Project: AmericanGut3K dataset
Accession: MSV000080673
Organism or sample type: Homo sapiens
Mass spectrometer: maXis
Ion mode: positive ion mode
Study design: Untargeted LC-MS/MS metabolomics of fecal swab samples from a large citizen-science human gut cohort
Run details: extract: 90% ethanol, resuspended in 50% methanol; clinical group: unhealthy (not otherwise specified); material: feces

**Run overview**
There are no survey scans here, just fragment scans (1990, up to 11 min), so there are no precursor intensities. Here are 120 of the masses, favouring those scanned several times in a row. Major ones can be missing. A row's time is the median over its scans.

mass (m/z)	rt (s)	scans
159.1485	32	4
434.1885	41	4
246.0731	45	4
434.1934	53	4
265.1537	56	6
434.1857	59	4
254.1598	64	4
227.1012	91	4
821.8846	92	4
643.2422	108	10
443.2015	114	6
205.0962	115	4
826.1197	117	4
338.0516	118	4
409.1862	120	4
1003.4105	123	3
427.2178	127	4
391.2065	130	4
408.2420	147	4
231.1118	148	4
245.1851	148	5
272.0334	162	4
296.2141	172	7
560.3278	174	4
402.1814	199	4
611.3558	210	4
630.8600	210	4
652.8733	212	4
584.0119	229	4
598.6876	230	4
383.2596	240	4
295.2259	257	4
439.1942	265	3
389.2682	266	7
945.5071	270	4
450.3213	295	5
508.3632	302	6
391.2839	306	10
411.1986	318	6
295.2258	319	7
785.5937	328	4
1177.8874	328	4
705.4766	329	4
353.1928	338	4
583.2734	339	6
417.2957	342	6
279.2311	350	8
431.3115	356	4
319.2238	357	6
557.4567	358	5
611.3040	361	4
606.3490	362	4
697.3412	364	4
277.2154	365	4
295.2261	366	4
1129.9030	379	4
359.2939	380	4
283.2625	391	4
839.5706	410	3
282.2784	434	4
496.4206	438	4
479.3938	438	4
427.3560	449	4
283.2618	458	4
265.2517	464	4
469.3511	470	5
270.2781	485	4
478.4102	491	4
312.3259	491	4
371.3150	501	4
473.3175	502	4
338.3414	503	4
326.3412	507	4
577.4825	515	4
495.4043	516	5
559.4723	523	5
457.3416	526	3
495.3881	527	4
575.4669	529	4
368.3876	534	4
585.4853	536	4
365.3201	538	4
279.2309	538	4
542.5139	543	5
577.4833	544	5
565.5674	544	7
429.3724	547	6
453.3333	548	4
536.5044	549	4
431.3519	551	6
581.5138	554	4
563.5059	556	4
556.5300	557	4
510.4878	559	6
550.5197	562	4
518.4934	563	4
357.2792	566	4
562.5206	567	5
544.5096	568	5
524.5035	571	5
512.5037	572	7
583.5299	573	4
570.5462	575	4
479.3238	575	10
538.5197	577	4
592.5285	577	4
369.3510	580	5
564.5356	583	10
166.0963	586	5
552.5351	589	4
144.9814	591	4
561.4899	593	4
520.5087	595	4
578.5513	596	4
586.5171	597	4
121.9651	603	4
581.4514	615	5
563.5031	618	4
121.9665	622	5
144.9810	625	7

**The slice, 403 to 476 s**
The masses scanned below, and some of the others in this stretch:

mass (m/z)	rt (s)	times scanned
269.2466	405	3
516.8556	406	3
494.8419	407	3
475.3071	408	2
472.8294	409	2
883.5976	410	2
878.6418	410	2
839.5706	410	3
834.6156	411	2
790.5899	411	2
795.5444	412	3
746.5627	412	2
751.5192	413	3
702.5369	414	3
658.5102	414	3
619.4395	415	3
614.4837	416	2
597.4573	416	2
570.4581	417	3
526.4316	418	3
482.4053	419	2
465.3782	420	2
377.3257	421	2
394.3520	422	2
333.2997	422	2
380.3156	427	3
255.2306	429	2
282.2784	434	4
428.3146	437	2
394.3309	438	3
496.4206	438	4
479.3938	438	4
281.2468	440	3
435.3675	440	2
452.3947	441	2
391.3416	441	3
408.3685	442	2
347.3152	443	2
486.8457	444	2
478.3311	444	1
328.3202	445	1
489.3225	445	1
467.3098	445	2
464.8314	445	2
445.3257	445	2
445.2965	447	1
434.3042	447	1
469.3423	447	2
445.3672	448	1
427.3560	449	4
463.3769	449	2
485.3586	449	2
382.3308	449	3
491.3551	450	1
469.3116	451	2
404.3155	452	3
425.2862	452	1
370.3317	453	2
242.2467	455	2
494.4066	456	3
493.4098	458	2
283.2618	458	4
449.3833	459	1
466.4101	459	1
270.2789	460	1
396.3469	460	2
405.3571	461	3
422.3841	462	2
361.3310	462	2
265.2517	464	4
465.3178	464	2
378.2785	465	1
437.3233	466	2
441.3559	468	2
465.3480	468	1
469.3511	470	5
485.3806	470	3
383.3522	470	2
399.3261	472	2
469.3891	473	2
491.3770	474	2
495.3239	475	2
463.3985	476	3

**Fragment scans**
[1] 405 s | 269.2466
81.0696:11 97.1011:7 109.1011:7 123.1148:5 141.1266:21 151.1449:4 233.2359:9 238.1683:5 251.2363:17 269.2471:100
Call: The ion is C17H33O2+.
Annotated peaks:
  269.2471 = precursor
  251.2363 = C17H31O+ loss of H2O
  141.1266 = C9H17O+ loss of C8H16O
  123.1148 = C9H15+ loss of C8H18O2
  109.1011 = C8H13+ loss of C9H20O2
  97.1011 = C7H13+ loss of C10H20O2
  81.0696 = C6H9+ loss of C11H24O2

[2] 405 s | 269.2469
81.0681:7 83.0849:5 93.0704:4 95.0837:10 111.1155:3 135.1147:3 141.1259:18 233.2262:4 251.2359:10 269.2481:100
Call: The ion is C17H33O2+.
Annotated peaks:
  269.2481 = precursor
  251.2359 = C17H31O+ loss of H2O
  233.2262 = C17H29+ loss of 2 H2O
  141.1259 = C9H17O+ loss of C8H16O
  135.1147 = C10H15+
  111.1155 = C8H15+ loss of C9H18O2
  95.0837 = C7H11+ loss of C10H22O2
  93.0704 = C7H9+
  83.0849 = C6H11+ loss of C11H22O2
  81.0681 = C6H9+ loss of C11H24O2

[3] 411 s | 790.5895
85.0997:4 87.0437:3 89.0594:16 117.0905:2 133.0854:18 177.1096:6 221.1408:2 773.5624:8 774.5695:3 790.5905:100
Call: Ion C39H84NO14+, likely [M+NH4]+ of C39H80O14; structure open. Likely class: Organooxygen compounds.
Annotated peaks:
  790.5905 = precursor
  773.5624 = C39H81O14+ loss of NH3
  133.0854 = C6H13O3+
  117.0905 = C6H13O2+
  89.0594 = C4H9O2+
  87.0437 = C4H7O2+
  85.0997 = C6H13+
Ranked candidates for C39H80O14 [M+NH4]+:
  CCCCCCCCCCCCCOCCOCCOCCOCCOCCOCCOCCOCCOCCOCCOCCOCCOCCO (0.37)
  CC(C)CCCCCCCCCCOCCOCCOCCOCCOCCOCCOCCOCCOCCOCCOCCOCCOCCO (0.06)
  none of these (0.57)

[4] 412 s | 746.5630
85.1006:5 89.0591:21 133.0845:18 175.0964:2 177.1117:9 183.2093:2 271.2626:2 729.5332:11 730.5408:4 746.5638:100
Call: Ion C37H80NO13+, likely [M+NH4]+ of C37H76O13; structure open. Likely class: Organooxygen compounds.
Annotated peaks:
  746.5638 = precursor
  729.5332 = C37H77O13+ loss of NH3
  271.2626 = C17H35O2+
  183.2093 = C13H27+
  177.1117 = C8H17O4+
  175.0964 = C8H15O4+
  133.0845 = C6H13O3+
  89.0591 = C4H9O2+
  85.1006 = C6H13+
Ranked candidates for C37H76O13 [M+NH4]+:
  CCCCCCCCCCCCCOCCOCCOCCOCCOCCOCCOCCOCCOCCOCCOCCOCCO (0.34)
  CC(C)CCCCCCCCCCOCCOCCOCCOCCOCCOCCOCCOCCOCCOCCOCCOCCO (0.06)
  none of these (0.60)

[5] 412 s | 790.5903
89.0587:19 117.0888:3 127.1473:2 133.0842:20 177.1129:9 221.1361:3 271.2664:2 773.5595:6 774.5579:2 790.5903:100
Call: The ion is C39H84NO14+. Likely class: Organooxygen compounds.
Annotated peaks:
  790.5903 = precursor
  774.5579 = C38H80NO14+ loss of CH4
  773.5595 = C39H81O14+ loss of NH3
  221.1361 = C10H21O5+
  133.0842 = C6H13O3+
  127.1473 = C9H19+
  89.0587 = C4H9O2+

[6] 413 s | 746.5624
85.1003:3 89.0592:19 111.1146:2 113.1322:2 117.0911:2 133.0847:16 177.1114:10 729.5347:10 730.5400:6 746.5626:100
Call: Ion C37H80NO13+, likely [M+NH4]+ of C37H76O13; structure open. Likely class: Organooxygen compounds.
Annotated peaks:
  746.5626 = precursor
  729.5347 = C37H77O13+ loss of NH3
  177.1114 = C8H17O4+
  133.0847 = C6H13O3+
  117.0911 = C6H13O2+
  113.1322 = C8H17+
  89.0592 = C4H9O2+
  85.1003 = C6H13+
Ranked candidates for C37H76O13 [M+NH4]+:
  CCCCCCCCCCCCCOCCOCCOCCOCCOCCOCCOCCOCCOCCOCCOCCOCCO (0.34)
  CC(C)CCCCCCCCCCOCCOCCOCCOCCOCCOCCOCCOCCOCCOCCOCCOCCO (0.06)
  none of these (0.60)

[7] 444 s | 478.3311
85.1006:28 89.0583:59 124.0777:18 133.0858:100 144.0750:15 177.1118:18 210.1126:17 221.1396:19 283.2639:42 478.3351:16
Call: Ion C31H44NO3+, likely [M+H]+ of C31H43NO3; structure open. A better scan would help confirm this.
Annotated peaks:
  210.1126 = C11H16NO3+
  85.1006 = C6H13+

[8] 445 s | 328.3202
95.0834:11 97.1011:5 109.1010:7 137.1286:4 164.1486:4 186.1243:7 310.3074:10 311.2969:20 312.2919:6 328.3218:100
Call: The ion is C20H42NO2+.

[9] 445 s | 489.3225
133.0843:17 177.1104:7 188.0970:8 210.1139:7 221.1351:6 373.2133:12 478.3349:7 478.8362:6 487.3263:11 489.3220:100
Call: No confident formula. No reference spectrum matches.

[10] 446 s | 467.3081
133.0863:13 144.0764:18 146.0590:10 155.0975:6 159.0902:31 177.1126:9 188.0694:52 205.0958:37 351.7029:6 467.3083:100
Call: Tentative composition C23H48O7P+. A better scan would help confirm this.

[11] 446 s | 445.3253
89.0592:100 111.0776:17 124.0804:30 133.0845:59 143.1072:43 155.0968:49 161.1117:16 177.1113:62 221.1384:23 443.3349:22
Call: By mass alone: 89.0592 C4H9O2+. Often a marker: 89.0592 (polyethylene glycol unit); isomers are possible. No confident formula. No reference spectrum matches.

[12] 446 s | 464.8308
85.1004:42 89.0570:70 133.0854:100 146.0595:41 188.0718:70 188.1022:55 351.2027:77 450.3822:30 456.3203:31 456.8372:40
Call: By mass alone: 85.1004 C6H13+. No confident formula. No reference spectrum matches.

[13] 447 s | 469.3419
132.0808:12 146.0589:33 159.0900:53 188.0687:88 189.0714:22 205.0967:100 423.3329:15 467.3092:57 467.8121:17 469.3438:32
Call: A weak lead: FA 18:1 amide of tryptophan, C29H44N2O3, [M+H]+.
Annotated peaks:
  469.3438 = precursor
  423.3329 = C28H43N2O+ loss of CH2O2
  205.0967 = C11H13N2O2+
  188.0687 = C11H10NO2+
  159.0900 = C10H11N2+
  146.0589 = C9H8NO+
  132.0808 = C9H10N+

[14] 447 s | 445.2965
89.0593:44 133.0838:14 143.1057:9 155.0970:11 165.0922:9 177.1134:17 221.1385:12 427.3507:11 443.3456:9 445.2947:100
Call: By mass alone: 89.0593 C4H9O2+. Often a marker: 89.0593 (polyethylene glycol unit); isomers are possible. No confident formula. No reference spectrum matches.

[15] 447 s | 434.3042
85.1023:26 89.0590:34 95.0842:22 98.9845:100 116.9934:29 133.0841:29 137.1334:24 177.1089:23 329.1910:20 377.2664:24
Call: By mass alone: 89.0590 C4H9O2+. Often a marker: 89.0590 (polyethylene glycol unit); isomers are possible. No confident formula. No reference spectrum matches.

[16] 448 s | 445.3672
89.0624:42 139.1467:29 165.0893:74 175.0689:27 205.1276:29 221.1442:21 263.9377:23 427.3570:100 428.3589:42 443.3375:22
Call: The ion is C29H49O3+.

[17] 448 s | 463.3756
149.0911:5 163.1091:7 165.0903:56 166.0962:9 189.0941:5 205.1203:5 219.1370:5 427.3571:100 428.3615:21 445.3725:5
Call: [M+H]+ of C29H50O4; a weak lead is Cc1c(C)c2c(c(C)c1O)CCC(C)(CCCC(C)CCCC(C)(O)CCCC(C)(C)O)O2 or something close to it. Likely class: Prenol lipids.
Annotated peaks:
  427.3571 = C29H47O2+ loss of 2 H2O
  219.1370 = C14H19O2+
  205.1203 = C13H17O2+
  165.0903 = C10H13O2+
Ranked candidates for C29H50O4 [M+H]+:
  Cc1c(C)c2c(c(C)c1O)CCC(C)(CCCC(C)CCCC(C)(O)CCCC(C)(C)O)O2 (0.37)
  CC1=C(C)C(=O)C(CCC(C)(O)CCCC(C)CCCC(C)CCCC(C)(C)O)=C(C)C1=O (0.10)
  Cc1c(C)c2c(c(C)c1O)CCC(C)(CCCC(C)CC(O)CC(C)CCCC(C)(C)O)O2 (0.09)
  Cc1c(C)c2c(c(C)c1O)CC(O)C(C)(CCCC(C)CCCC(C)CCCC(C)CO)O2 (in silico) (0.04)
  none of these (0.40)

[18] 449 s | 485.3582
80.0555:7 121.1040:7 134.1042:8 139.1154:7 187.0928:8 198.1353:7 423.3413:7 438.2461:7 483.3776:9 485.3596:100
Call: Appears at about the same time as scan 17, and together they fit one molecule, C29H50O4, as [M+H]+ there and [M+Na]+ here. Without that clue: Tentative composition C31H49O4+. A better scan would help confirm this.

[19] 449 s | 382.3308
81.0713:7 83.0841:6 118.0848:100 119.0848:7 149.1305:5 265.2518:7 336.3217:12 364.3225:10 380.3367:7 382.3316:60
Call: A weak lead: FA 18:1 amide of norvaline, C23H43NO3, [M+H]+.
Annotated peaks:
  382.3316 = precursor
  336.3217 = C22H42NO+ loss of CH2O2
  265.2518 = C18H33O+ loss of C5H11NO2
  149.1305 = C11H17+
  119.0848 = C9H11+
  118.0848 = C5H12NO2+
  83.0841 = C6H11+

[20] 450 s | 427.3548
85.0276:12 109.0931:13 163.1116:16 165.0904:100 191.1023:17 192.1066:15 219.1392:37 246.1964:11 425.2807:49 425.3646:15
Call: Comes out with scan 17, and the two masses fit one molecule, C29H50O4, as [M+H]+ there and [M+H-2H2O]+ here. The ion is then C29H47O2+.

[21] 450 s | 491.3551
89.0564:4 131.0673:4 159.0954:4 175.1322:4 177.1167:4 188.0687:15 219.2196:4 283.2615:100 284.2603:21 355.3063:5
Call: Tentative composition C26H51O8+.
Annotated peaks:
  283.2615 = C18H35O2+
  175.1322 = C9H19O3+
Ranked candidates for C26H50O8 [M+H]+:
  CCCCCCCCCCCCCCCC(=O)OCCOCCOCCOCCOCC(=O)O (0.14)
  none of these (0.86)

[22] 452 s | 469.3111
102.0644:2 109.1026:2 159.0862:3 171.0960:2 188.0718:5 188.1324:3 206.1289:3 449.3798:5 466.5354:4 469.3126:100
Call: Tentative composition C26H45O7+. A better scan would help confirm this.

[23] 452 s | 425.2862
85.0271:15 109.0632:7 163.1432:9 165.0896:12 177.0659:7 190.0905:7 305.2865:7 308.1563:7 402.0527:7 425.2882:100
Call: Tentative composition C22H42NaO6+. A better scan would help confirm this.

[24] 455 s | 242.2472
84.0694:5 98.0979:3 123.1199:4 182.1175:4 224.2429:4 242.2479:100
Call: The ion is C15H32NO+. A better scan would help confirm this.

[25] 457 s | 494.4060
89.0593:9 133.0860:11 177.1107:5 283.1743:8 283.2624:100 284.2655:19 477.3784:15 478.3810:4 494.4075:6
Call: The ion is C26H56NO7+. Some main peaks are unassigned, so the spectrum may be mixed.

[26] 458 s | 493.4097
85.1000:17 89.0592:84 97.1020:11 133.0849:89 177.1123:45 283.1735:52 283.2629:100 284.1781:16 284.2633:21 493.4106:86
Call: Ion C27H57O7+, likely [M+H]+ of C27H56O7; structure open. Likely class: Organooxygen compounds.
Annotated peaks:
  493.4106 = precursor
  283.1735 = C12H27O7+
  85.1000 = C6H13+
Ranked candidates for C27H56O7 [M+H]+:
  CCCCCCCCCCCCCCCOCCOCCOCCOCCOCCOCCO (0.45)
  none of these (0.55)

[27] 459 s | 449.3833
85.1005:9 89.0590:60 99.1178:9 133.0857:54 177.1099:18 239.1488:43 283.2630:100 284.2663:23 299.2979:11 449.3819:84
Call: The ion is C25H53O6+. Likely class: Organooxygen compounds.
Annotated peaks:
  449.3819 = precursor
  239.1488 = C10H23O6+
  85.1005 = C6H13+

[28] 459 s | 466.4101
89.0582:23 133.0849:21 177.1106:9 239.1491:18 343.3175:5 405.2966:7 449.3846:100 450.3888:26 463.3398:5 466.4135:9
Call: [M+NH4]+ of C25H52O6; a weak lead is CCCCCCCCCCCCCCCOCCOCCOCCOCCOCCO or something close to it. Likely class: Organooxygen compounds.
Annotated peaks:
  449.3846 = C25H53O6+ loss of NH3
  239.1491 = C10H23O6+

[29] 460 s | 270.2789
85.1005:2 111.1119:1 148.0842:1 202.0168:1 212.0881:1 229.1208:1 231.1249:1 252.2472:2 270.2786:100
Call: Tentative composition C17H36NO+.

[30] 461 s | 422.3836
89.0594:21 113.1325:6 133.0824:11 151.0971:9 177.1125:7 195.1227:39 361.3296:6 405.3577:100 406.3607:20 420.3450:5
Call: [M+NH4]+ of C23H48O5; a weak lead is 2-[2-[2-(2-pentadecoxyethoxy)ethoxy]ethoxy]ethanol, CCCCCCCCCCCCCCCOCCOCCOCCOCCO or something close to it. Likely class: Organooxygen compounds.
Annotated peaks:
  405.3577 = C23H49O5+ loss of NH3
  361.3296 = C21H45O4+ loss of C2H7NO
  195.1227 = C8H19O5+
  113.1325 = C8H17+

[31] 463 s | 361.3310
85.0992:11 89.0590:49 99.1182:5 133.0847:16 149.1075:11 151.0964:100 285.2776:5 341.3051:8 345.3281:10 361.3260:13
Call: Ion C21H45O4+, likely [M+H]+ of C21H44O4; structure open. A better scan would help confirm this.
Annotated peaks:
  361.3260 = precursor
  285.2776 = C18H37O2+ loss of C3H8O2
  151.0964 = C6H15O4+
Ranked candidates for C21H44O4 [M+H]+:
  2-[2-(2-pentadecoxyethoxy)ethoxy]ethanol, CCCCCCCCCCCCCCCOCCOCCOCCO (0.32)
  2-[2-[2-(2-methyltetradecan-3-yloxy)ethoxy]ethoxy]ethanol, CCCCCCCCCCCC(OCCOCCOCCO)C(C)C (0.03)
  none of these (0.65)

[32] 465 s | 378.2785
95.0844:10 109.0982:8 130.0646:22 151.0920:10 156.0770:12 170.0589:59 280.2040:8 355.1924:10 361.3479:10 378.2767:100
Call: By mass alone: 130.0646 C9H8N+. Often a marker: 130.0646 (indole methylene); isomers are possible. No confident formula. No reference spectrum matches.

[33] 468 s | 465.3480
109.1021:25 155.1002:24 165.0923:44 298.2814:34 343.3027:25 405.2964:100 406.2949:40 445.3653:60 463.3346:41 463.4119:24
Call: No confident formula. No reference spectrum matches.

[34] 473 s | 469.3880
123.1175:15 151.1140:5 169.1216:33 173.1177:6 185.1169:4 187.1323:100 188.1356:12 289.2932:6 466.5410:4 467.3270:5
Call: Tentative composition C28H53O5+.
Annotated peaks:
  187.1323 = C10H19O3+
  185.1169 = C10H17O3+
  169.1216 = C10H17O2+

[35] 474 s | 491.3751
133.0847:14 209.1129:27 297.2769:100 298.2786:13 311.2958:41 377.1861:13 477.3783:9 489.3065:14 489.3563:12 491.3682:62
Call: No confident formula. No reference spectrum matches.

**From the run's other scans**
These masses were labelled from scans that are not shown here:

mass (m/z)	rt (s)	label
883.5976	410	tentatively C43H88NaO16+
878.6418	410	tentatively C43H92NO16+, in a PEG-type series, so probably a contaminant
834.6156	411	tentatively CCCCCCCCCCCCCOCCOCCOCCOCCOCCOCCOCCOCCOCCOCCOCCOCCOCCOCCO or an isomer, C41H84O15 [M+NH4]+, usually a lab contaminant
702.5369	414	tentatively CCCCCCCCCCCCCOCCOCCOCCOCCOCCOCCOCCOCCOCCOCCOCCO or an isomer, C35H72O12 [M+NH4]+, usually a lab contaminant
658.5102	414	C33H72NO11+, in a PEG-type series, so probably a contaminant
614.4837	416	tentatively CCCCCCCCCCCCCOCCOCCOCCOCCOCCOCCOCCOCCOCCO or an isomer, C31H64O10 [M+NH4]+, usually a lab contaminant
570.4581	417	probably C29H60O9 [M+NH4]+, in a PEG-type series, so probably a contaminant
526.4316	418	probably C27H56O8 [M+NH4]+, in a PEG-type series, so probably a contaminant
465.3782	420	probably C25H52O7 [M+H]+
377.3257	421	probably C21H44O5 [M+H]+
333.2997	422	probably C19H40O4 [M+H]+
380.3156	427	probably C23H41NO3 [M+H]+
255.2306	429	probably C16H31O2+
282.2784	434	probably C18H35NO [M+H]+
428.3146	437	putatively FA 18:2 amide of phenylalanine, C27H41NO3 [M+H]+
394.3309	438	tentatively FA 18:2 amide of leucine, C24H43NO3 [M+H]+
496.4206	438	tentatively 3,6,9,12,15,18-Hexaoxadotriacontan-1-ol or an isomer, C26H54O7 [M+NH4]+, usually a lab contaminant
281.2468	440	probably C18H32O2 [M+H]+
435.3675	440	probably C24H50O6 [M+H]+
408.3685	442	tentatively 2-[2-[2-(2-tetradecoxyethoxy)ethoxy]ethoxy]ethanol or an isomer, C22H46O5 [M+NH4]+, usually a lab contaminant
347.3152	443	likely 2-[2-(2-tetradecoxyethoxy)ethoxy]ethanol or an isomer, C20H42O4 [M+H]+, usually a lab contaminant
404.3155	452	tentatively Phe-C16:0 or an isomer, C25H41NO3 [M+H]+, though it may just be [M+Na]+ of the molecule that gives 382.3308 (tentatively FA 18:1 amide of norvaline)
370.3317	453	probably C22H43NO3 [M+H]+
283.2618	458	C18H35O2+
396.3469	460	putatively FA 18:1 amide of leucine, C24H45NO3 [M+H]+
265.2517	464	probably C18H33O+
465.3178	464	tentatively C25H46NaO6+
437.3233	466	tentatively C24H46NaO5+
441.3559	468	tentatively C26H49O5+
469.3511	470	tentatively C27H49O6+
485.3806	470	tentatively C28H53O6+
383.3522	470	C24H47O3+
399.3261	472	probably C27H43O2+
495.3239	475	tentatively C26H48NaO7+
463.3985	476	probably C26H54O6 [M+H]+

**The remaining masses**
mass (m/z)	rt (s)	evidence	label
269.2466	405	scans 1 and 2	C17H33O2+
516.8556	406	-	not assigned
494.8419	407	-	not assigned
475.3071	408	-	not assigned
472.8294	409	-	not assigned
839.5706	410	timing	probably [M+Na]+ of the molecule that gives 834.6156 (C41H84O15), usually a lab contaminant
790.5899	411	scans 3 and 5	probably C39H80O14 [M+NH4]+, in a PEG-type series, so probably a contaminant
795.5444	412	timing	probably [M+Na]+ of the molecule that gives 790.5899 (C39H80O14), in a PEG-type series, so probably a contaminant
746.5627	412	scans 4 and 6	probably C37H76O13 [M+NH4]+, in a PEG-type series, so probably a contaminant
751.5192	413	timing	probably [M+Na]+ of the molecule that gives 746.5627 (C37H76O13), in a PEG-type series, so probably a contaminant
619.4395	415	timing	probably [M+Na]+ of the molecule that gives 614.4837 (tentatively CCCCCCCCCCCCCOCCOCCOCCOCCOCCOCCOCCOCCOCCO or an isomer), usually a lab contaminant
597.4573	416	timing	probably [M+H]+ of the molecule that gives 614.4837 (tentatively CCCCCCCCCCCCCOCCOCCOCCOCCOCCOCCOCCOCCOCCO or an isomer), usually a lab contaminant
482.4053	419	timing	probably [M+NH4]+ of the molecule that gives 465.3782 (C25H52O7)
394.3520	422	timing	probably [M+NH4]+ of the molecule that gives 377.3257 (C21H44O5)
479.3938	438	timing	probably [M+H]+ of the molecule that gives 496.4206 (tentatively 3,6,9,12,15,18-Hexaoxadotriacontan-1-ol or an isomer), usually a lab contaminant
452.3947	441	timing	probably [M+NH4]+ of the molecule that gives 435.3675 (C24H50O6)
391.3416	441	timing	probably [M+H]+ of the molecule that gives 408.3685 (C22H46O5), usually a lab contaminant
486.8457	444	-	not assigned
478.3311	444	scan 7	probably C31H43NO3 [M+H]+
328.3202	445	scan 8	probably C20H42NO2+
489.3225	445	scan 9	not assigned
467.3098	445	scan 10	tentatively C23H48O7P+
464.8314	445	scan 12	not assigned
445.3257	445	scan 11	not assigned
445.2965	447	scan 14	not assigned
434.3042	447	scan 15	not assigned
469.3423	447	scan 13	tentatively FA 18:1 amide of tryptophan, C29H44N2O3 [M+H]+
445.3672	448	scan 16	probably C29H49O3+
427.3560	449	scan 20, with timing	probably [M+H-2H2O]+ of the molecule that gives 463.3769 (C29H50O4)
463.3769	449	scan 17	tentatively Cc1c(C)c2c(c(C)c1O)CCC(C)(CCCC(C)CCCC(C)(O)CCCC(C)(C)O)O2 or an isomer, C29H50O4 [M+H]+
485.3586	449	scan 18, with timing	tentatively C31H49O4+, though it may just be [M+Na]+ of the molecule that gives 463.3769 (C29H50O4)
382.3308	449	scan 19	tentatively FA 18:1 amide of norvaline, C23H43NO3 [M+H]+
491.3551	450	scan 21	tentatively C26H51O8+
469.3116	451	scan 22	tentatively C26H45O7+
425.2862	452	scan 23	tentatively C22H42NaO6+
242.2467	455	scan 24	probably C15H32NO+
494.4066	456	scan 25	probably C26H56NO7+ (the spectrum may be mixed)
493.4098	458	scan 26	probably C27H56O7 [M+H]+
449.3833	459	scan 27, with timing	probably [M+H]+ of the molecule that gives 466.4101 (tentatively CCCCCCCCCCCCCCCOCCOCCOCCOCCOCCO or an isomer), usually a lab contaminant
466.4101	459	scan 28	tentatively CCCCCCCCCCCCCCCOCCOCCOCCOCCOCCO or an isomer, C25H52O6 [M+NH4]+, usually a lab contaminant
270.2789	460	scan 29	tentatively C17H36NO+
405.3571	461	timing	probably [M+H]+ of the molecule that gives 422.3841 (C23H48O5), usually a lab contaminant
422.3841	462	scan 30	tentatively 2-[2-[2-(2-pentadecoxyethoxy)ethoxy]ethoxy]ethanol or an isomer, C23H48O5 [M+NH4]+, usually a lab contaminant
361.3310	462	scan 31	probably C21H44O4 [M+H]+
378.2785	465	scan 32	not assigned
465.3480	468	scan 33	not assigned
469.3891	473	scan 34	tentatively C28H53O5+
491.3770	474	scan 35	not assigned

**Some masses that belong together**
- At 411 s, 2 masses probably come from one molecule, tentatively CCCCCCCCCCCCCOCCOCCOCCOCCOCCOCCOCCOCCOCCOCCOCCOCCOCCOCCO or an isomer (C41H84O15), usually a lab contaminant: 834.6156 [M+NH4]+ and 839.5706 [M+Na]+.
- At 411 s, 2 masses probably come from one molecule, C39H80O14, in a PEG-type series, so probably a contaminant: 790.5899 [M+NH4]+ and 795.5444 [M+Na]+.
- At 412 s, 2 masses probably come from one molecule, C37H76O13, in a PEG-type series, so probably a contaminant: 746.5627 [M+NH4]+ and 751.5192 [M+Na]+.
- At 416 s, 3 masses probably come from one molecule, tentatively CCCCCCCCCCCCCOCCOCCOCCOCCOCCOCCOCCOCCOCCO or an isomer (C31H64O10), usually a lab contaminant: 614.4837 [M+NH4]+, 597.4573 [M+H]+ and 619.4395 [M+Na]+.
- At 420 s, 2 masses probably come from one molecule, C25H52O7: 465.3782 [M+H]+ and 482.4053 [M+NH4]+.
- At 421 s, 2 masses probably come from one molecule, C21H44O5: 377.3257 [M+H]+ and 394.3520 [M+NH4]+.
- At 438 s, 2 masses probably come from one molecule, tentatively 3,6,9,12,15,18-Hexaoxadotriacontan-1-ol or an isomer (C26H54O7), usually a lab contaminant: 496.4206 [M+NH4]+ and 479.3938 [M+H]+.
- At 440 s, 2 masses probably come from one molecule, C24H50O6: 435.3675 [M+H]+ and 452.3947 [M+NH4]+.
- At 442 s, 2 masses probably come from one molecule, tentatively 2-[2-[2-(2-tetradecoxyethoxy)ethoxy]ethoxy]ethanol or an isomer (C22H46O5), usually a lab contaminant: 408.3685 [M+NH4]+ and 391.3416 [M+H]+.
- At 449 s, 2 masses probably come from one molecule, tentatively Cc1c(C)c2c(c(C)c1O)CCC(C)(CCCC(C)CCCC(C)(O)CCCC(C)(C)O)O2 or an isomer (C29H50O4): 463.3769 [M+H]+ and 427.3560 [M+H-2H2O]+.
- At 459 s, 2 masses probably come from one molecule, tentatively CCCCCCCCCCCCCCCOCCOCCOCCOCCOCCO or an isomer (C25H52O6), usually a lab contaminant: 466.4101 [M+NH4]+ and 449.3833 [M+H]+.
- At 462 s, 2 masses probably come from one molecule, tentatively 2-[2-[2-(2-pentadecoxyethoxy)ethoxy]ethoxy]ethanol or an isomer (C23H48O5), usually a lab contaminant: 422.3841 [M+NH4]+ and 405.3571 [M+H]+.